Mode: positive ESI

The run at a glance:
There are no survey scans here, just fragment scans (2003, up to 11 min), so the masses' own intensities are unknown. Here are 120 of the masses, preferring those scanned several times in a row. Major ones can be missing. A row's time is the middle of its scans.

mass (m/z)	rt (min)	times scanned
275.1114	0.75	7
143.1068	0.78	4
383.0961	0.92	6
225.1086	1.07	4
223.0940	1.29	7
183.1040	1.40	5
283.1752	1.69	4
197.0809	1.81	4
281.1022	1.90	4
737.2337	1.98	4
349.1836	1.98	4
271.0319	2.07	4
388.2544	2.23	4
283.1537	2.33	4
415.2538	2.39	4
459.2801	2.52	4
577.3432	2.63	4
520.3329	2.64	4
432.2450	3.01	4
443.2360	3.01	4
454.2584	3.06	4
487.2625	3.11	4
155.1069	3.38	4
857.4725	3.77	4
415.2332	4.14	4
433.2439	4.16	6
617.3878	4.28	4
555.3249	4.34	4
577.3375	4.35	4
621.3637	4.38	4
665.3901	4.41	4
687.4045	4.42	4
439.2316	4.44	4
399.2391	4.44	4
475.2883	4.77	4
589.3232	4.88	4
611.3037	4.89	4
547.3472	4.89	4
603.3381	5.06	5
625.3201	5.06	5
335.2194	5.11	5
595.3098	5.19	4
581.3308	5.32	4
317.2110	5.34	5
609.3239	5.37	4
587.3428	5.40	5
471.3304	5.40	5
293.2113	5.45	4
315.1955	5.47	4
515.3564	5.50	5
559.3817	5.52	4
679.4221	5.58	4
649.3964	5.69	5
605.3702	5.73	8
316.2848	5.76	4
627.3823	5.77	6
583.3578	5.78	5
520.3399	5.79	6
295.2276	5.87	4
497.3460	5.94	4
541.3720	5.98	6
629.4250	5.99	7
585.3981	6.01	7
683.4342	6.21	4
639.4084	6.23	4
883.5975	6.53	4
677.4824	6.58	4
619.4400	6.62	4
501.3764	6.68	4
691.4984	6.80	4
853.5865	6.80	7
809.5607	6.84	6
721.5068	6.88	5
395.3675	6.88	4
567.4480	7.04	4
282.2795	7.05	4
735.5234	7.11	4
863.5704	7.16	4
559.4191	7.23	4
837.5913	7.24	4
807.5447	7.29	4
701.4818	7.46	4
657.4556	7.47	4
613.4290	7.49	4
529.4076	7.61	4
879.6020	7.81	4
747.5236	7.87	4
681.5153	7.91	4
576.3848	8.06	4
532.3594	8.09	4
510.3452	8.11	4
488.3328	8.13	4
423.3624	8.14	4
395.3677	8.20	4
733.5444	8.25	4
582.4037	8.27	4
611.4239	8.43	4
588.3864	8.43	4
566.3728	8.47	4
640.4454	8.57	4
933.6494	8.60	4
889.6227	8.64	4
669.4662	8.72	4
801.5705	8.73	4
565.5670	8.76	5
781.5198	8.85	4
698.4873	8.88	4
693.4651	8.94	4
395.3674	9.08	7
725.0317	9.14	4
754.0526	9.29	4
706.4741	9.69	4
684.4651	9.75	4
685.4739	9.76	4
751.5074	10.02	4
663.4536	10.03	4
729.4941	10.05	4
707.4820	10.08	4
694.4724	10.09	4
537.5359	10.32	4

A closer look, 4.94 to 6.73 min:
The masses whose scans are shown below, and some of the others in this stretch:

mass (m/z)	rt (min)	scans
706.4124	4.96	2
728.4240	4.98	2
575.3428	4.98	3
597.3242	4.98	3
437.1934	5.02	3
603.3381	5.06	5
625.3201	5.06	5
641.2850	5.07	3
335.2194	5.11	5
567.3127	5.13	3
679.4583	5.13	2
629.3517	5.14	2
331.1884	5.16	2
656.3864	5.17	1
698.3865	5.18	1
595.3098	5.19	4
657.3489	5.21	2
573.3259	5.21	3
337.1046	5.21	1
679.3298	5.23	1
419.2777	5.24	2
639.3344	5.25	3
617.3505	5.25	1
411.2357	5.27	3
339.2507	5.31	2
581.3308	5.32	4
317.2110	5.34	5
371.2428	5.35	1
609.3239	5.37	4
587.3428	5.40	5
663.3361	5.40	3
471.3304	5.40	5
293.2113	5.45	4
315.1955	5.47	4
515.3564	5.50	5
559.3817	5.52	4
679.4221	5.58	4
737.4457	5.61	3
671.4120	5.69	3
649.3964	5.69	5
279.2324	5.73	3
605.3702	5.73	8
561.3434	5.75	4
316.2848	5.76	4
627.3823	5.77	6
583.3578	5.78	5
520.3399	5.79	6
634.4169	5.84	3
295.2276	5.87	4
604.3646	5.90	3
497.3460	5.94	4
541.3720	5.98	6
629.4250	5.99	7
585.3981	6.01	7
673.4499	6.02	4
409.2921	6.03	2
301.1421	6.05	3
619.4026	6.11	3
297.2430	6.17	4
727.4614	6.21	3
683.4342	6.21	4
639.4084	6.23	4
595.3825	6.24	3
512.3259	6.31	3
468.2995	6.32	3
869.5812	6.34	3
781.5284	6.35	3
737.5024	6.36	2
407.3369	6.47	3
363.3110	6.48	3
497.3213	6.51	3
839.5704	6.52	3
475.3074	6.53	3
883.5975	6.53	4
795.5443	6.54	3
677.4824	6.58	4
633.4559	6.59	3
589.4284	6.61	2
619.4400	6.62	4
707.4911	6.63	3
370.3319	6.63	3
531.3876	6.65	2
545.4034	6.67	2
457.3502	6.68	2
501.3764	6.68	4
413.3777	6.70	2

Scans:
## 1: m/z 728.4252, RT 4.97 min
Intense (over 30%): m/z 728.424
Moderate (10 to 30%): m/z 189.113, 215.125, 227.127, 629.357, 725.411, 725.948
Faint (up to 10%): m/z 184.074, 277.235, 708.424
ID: Precursor ion composition C41H63NO8P+; no structure assigned.
Peak formulas, by exact mass:
728.424 C41H63NO8P+ precursor
629.357 C36H54O7P+
227.127 C12H19O4+
189.113 C9H17O4+
184.074 C5H15NO4P+

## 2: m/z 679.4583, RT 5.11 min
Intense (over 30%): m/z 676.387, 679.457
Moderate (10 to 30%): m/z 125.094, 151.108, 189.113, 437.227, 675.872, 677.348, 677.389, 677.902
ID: Best ion formula, uncertain: C33H68NaO12+. This ion alone may not settle the call.

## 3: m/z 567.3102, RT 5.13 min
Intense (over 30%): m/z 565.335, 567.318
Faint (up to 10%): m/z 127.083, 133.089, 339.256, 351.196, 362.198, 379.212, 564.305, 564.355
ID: No formula scored well. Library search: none.

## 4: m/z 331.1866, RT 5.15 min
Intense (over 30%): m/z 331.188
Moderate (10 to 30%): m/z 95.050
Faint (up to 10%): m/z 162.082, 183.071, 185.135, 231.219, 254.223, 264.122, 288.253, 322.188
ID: Best ion formula, uncertain: C18H28NaO4+. This scan alone may not settle the call.

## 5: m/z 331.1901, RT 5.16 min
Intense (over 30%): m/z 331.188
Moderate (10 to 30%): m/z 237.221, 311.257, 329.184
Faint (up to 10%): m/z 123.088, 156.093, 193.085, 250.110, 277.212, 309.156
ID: Best ion formula, uncertain: C20H27O4+.

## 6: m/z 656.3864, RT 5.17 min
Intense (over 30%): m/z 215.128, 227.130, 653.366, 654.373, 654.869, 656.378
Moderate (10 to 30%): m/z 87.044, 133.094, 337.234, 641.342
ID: Small ions: 87.044 C4H7O2+. No formula scored well. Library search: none.

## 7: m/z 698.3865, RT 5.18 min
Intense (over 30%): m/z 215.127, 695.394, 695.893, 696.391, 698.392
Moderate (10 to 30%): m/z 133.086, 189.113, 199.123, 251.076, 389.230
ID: Small ions: 133.086 C6H13O3+. No formula scored well. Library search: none.

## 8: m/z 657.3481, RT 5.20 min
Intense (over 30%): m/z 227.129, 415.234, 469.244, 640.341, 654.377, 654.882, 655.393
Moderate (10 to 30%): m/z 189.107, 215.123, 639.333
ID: No formula scored well. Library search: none.

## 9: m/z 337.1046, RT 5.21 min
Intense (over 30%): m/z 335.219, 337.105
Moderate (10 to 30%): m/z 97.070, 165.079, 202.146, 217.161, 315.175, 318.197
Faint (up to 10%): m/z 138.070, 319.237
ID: Best ion formula, uncertain: C18H18NaO5+. This scan alone may not settle the call.

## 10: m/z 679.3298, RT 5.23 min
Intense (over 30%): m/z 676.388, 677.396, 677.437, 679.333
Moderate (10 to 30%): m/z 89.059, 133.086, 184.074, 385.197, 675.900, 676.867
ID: Small ions: 133.086 C6H13O3+, 89.059 C4H9O2+. No formula scored well. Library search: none.

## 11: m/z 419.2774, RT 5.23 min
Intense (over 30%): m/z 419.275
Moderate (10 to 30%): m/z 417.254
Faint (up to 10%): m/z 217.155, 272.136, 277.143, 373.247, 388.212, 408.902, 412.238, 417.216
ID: No formula scored well. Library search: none.

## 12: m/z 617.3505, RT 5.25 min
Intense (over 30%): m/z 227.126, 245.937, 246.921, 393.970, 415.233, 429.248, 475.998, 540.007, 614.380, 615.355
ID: Ion formula C31H53O12+; adduct and structure open. This scan alone may not settle the call. Much of the strong signal is not assigned to this ion.

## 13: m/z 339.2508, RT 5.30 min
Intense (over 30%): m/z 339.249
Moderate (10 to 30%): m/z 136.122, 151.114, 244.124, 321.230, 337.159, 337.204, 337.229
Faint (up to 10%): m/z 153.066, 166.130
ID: No formula scored well. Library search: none.

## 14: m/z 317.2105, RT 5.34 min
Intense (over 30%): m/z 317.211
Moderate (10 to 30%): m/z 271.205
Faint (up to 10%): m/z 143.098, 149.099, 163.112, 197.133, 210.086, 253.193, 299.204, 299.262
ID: Ion formula C20H29O3+; adduct and structure open.

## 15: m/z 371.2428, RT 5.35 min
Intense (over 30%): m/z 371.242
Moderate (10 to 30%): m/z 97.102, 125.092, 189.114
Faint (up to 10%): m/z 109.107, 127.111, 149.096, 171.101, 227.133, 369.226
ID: Best ion formula, uncertain: C20H35O6+. This scan alone may not settle the call.

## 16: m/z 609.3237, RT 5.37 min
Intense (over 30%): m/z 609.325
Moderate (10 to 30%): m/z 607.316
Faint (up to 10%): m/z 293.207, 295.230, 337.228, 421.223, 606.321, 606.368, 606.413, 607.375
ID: Best ion formula, uncertain: C30H50NaO11+. This ion alone may not settle the call.

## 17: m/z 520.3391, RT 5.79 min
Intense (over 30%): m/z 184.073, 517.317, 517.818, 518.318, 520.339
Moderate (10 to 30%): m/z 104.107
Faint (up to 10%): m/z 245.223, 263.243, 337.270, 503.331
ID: Fragments are those of a lysophosphatidylcholine. Mass fits LPC 18:2, C26H50NO7P, as [M+H]+.
Peak formulas, by exact mass:
520.339 C26H51NO7P+ precursor
184.073 C5H15NO4P+
104.107 C5H14NO+

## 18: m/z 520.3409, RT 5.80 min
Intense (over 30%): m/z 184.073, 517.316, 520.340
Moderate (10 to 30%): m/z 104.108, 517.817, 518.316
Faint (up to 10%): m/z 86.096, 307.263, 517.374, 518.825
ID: [M+H]+ of LPC 18:2, C26H50NO7P (rule-based lipid annotation). Double-bond position and branching are not determined.
Peak formulas, by exact mass:
520.340 C26H51NO7P+ precursor
307.263 C20H35O2+
184.073 C5H15NO4P+
86.096 C5H12N+

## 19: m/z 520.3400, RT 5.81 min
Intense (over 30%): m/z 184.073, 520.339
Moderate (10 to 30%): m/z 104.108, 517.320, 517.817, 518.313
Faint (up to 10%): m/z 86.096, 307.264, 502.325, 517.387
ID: Lipid: LPC 18:2 (C26H50NO7P, [M+H]+).
Peak formulas, by exact mass:
520.339 C26H51NO7P+ precursor
184.073 C5H15NO4P+
104.108 C5H14NO+
86.096 C5H12N+

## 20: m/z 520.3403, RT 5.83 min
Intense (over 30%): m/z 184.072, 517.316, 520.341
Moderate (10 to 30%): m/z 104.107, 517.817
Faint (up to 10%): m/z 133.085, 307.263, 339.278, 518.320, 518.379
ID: Fragments are those of a lysophosphatidylcholine. Mass fits LPC 18:2, C26H50NO7P, as [M+H]+.
Peak formulas, by exact mass:
520.341 C26H51NO7P+ precursor
307.263 C20H35O2+
184.072 C5H15NO4P+
104.107 C5H14NO+

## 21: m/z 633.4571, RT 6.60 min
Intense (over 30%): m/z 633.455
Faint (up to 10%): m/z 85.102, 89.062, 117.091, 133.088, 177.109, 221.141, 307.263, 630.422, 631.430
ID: Small ions: 117.091 C6H13O2+. No formula scored well. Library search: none.

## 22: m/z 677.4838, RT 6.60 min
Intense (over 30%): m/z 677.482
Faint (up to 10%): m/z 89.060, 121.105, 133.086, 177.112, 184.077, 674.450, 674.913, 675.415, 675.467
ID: Best ion formula, uncertain: C34H70NaO11+. This ion alone may not settle the call.

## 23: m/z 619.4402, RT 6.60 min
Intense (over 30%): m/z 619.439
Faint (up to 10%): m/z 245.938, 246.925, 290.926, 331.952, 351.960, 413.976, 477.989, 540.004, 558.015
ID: Best ion formula, uncertain: C31H64NaO10+. This ion alone may not settle the call.

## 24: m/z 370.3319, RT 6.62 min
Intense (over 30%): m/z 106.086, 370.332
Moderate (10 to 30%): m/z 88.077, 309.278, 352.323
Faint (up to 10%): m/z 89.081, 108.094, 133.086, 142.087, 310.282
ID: Ion formula C22H44NO3+; adduct and structure open. This scan alone may not settle the call.
Peak formulas, by exact mass:
370.332 C22H44NO3+ precursor
309.278 C20H37O2+
142.087 C7H12NO2+
106.086 C4H12NO2+

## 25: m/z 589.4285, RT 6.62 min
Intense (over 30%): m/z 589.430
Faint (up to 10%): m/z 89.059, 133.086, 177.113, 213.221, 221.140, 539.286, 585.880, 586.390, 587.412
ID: Likely formula C30H62O9 ([M+Na]+, ion C30H62NaO9+).

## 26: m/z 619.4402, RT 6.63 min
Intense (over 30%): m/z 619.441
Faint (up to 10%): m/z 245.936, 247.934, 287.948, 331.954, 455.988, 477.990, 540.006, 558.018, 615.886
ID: Ion formula C31H64NaO10+; adduct and structure open. This ion alone may not settle the call.

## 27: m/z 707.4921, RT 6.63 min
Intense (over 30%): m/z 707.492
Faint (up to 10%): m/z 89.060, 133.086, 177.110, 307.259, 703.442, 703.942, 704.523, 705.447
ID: Best ion formula, uncertain: C35H72NaO12+. This ion alone may not settle the call.

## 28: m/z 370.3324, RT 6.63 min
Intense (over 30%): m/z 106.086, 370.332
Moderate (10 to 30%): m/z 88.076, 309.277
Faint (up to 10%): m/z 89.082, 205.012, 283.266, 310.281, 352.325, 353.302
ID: Ion formula C22H44NO3+; adduct and structure open. This scan alone may not settle the call.
Peak formulas, by exact mass:
370.332 C22H44NO3+ precursor
106.086 C4H12NO2+
88.076 C4H10NO+

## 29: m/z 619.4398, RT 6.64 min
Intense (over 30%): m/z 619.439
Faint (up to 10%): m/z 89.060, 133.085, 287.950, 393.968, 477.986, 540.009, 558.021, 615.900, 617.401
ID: Ion formula C31H64NaO10+; adduct and structure open. This ion alone may not settle the call.

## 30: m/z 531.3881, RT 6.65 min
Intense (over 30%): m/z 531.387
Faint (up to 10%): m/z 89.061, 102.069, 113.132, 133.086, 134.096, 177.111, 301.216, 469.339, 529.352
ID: Best ion formula, uncertain: C27H56NaO8+. This scan alone may not settle the call.

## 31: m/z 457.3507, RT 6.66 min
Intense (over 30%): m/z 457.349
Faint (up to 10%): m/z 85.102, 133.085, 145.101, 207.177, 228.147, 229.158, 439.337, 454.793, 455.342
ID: Small ions: 145.101 C11H13+, 85.102 C6H13+. No formula scored well. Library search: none.

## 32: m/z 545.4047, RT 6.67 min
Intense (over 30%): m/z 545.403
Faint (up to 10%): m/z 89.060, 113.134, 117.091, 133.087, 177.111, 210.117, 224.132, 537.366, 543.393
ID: Best ion formula, uncertain: C30H57O8+.

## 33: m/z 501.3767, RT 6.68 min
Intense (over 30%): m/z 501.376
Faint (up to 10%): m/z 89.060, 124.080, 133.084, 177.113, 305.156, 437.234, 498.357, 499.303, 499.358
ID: Best ion formula, uncertain: C26H54NaO7+.

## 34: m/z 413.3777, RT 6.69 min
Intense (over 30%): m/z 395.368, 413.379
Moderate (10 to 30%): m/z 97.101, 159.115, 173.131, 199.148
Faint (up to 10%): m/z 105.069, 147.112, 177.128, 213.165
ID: Ion formula C29H49O+; adduct and structure open.
Structure candidates for C29H48O [M+H]+, most likely first:
CCCC(C=CC(C)C1CCC2C3CC=C4CC(O)CCC4(C)C3CCC12C)CC: 7%
C=CC12CC=C3CC(O)CCC3(C)C1CCC1(C)C(C(C)CCCC(C)C)CCC12: 4%
not listed: 89%
Peak formulas, by exact mass:
413.379 C29H49O+ precursor
395.368 C29H47+
199.148 C15H19+
177.128 C12H17O+
105.069 C8H9+
97.101 C7H13+

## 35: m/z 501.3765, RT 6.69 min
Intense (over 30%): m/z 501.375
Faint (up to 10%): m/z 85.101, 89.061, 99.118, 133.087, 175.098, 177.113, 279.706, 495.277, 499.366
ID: Best ion formula, uncertain: C26H54NaO7+. This scan alone may not settle the call.

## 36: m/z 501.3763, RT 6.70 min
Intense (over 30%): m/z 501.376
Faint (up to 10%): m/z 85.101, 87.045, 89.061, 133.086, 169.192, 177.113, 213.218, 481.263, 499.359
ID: Best ion formula, uncertain: C26H54NaO7+.

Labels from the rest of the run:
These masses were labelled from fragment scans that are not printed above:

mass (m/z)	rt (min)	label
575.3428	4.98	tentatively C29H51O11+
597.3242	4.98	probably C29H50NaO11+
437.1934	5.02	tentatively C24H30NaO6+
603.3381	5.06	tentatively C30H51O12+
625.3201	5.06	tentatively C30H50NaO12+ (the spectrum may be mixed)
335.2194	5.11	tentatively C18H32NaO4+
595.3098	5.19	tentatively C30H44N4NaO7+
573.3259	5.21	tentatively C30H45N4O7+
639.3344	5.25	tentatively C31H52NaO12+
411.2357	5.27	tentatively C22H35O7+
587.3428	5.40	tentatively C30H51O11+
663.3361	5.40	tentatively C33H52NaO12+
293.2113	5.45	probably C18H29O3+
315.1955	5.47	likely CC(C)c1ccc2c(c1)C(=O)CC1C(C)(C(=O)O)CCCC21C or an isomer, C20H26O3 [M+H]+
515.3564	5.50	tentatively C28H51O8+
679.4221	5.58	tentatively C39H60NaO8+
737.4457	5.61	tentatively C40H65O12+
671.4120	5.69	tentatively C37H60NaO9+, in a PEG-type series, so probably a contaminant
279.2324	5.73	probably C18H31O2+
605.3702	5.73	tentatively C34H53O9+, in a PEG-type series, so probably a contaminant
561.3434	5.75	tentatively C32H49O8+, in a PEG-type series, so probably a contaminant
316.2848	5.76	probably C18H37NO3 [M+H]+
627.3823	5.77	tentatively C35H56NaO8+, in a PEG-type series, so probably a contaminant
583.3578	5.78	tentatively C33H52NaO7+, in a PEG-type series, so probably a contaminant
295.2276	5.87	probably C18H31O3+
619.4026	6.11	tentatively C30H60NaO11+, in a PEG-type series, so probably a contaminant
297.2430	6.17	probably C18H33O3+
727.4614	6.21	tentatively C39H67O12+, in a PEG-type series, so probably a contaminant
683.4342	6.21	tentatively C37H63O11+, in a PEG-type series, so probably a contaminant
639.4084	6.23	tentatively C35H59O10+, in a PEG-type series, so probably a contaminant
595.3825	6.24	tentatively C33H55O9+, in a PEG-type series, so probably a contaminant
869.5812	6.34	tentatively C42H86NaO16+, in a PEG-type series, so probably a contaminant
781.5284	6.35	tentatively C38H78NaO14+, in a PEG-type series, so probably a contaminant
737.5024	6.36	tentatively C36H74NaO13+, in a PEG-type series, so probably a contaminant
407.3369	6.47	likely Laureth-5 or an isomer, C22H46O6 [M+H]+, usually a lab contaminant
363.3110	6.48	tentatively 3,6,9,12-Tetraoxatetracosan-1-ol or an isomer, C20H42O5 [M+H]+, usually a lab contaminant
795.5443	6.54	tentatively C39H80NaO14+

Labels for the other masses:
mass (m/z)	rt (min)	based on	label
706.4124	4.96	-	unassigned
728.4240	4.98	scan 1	C41H63NO8P+
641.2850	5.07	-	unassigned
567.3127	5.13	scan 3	unassigned
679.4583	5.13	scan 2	tentatively C33H68NaO12+
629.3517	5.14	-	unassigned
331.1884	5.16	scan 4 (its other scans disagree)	tentatively C18H28NaO4+
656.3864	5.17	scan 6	unassigned
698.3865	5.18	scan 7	unassigned
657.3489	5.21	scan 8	unassigned
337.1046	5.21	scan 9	tentatively C18H18NaO5+
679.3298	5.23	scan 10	unassigned
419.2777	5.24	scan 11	unassigned
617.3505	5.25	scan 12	probably C31H53O12+ (the spectrum may be mixed)
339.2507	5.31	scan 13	unassigned
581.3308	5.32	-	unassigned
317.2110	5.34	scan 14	probably C20H29O3+
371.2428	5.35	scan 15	tentatively C20H35O6+
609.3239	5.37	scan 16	tentatively C30H50NaO11+
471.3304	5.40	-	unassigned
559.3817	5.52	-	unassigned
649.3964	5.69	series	likely a PEG-type polymer or detergent, in a series 44.026 Da apart in neutral mass
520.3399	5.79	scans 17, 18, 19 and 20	LPC 18:2, C26H50NO7P [M+H]+
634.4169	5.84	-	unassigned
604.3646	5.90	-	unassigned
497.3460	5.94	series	likely a PEG-type polymer or detergent, in a series 44.026 Da apart in neutral mass
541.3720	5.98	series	likely a PEG-type polymer or detergent, in a series 44.026 Da apart in neutral mass
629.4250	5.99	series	likely a PEG-type polymer or detergent, in a series 44.026 Da apart in neutral mass
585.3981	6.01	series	likely a PEG-type polymer or detergent, in a series 44.026 Da apart in neutral mass
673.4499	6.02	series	likely a PEG-type polymer or detergent, in a series 44.026 Da apart in neutral mass
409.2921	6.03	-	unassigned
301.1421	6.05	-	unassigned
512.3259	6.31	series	likely a PEG-type polymer or detergent, in a series 44.026 Da apart in neutral mass
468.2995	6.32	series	likely a PEG-type polymer or detergent, in a series 44.026 Da apart in neutral mass
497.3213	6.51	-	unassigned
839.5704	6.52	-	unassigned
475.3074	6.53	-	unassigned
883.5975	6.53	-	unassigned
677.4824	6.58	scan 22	tentatively C34H70NaO11+, in a PEG-type series, so probably a contaminant
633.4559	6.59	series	likely a PEG-type polymer or detergent, in a series 44.026 Da apart in neutral mass
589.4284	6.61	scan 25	probably C30H62O9 [M+Na]+, in a PEG-type series, so probably a contaminant
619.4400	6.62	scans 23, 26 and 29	tentatively C31H64NaO10+
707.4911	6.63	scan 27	tentatively C35H72NaO12+
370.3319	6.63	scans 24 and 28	probably C22H44NO3+
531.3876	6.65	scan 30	tentatively C27H56NaO8+
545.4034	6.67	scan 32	tentatively C30H57O8+, in a PEG-type series, so probably a contaminant
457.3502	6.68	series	likely a PEG-type polymer or detergent, in a series 44.026 Da apart in neutral mass
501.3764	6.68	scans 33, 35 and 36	tentatively C26H54NaO7+, in a PEG-type series, so probably a contaminant
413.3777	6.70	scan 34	C29H49O+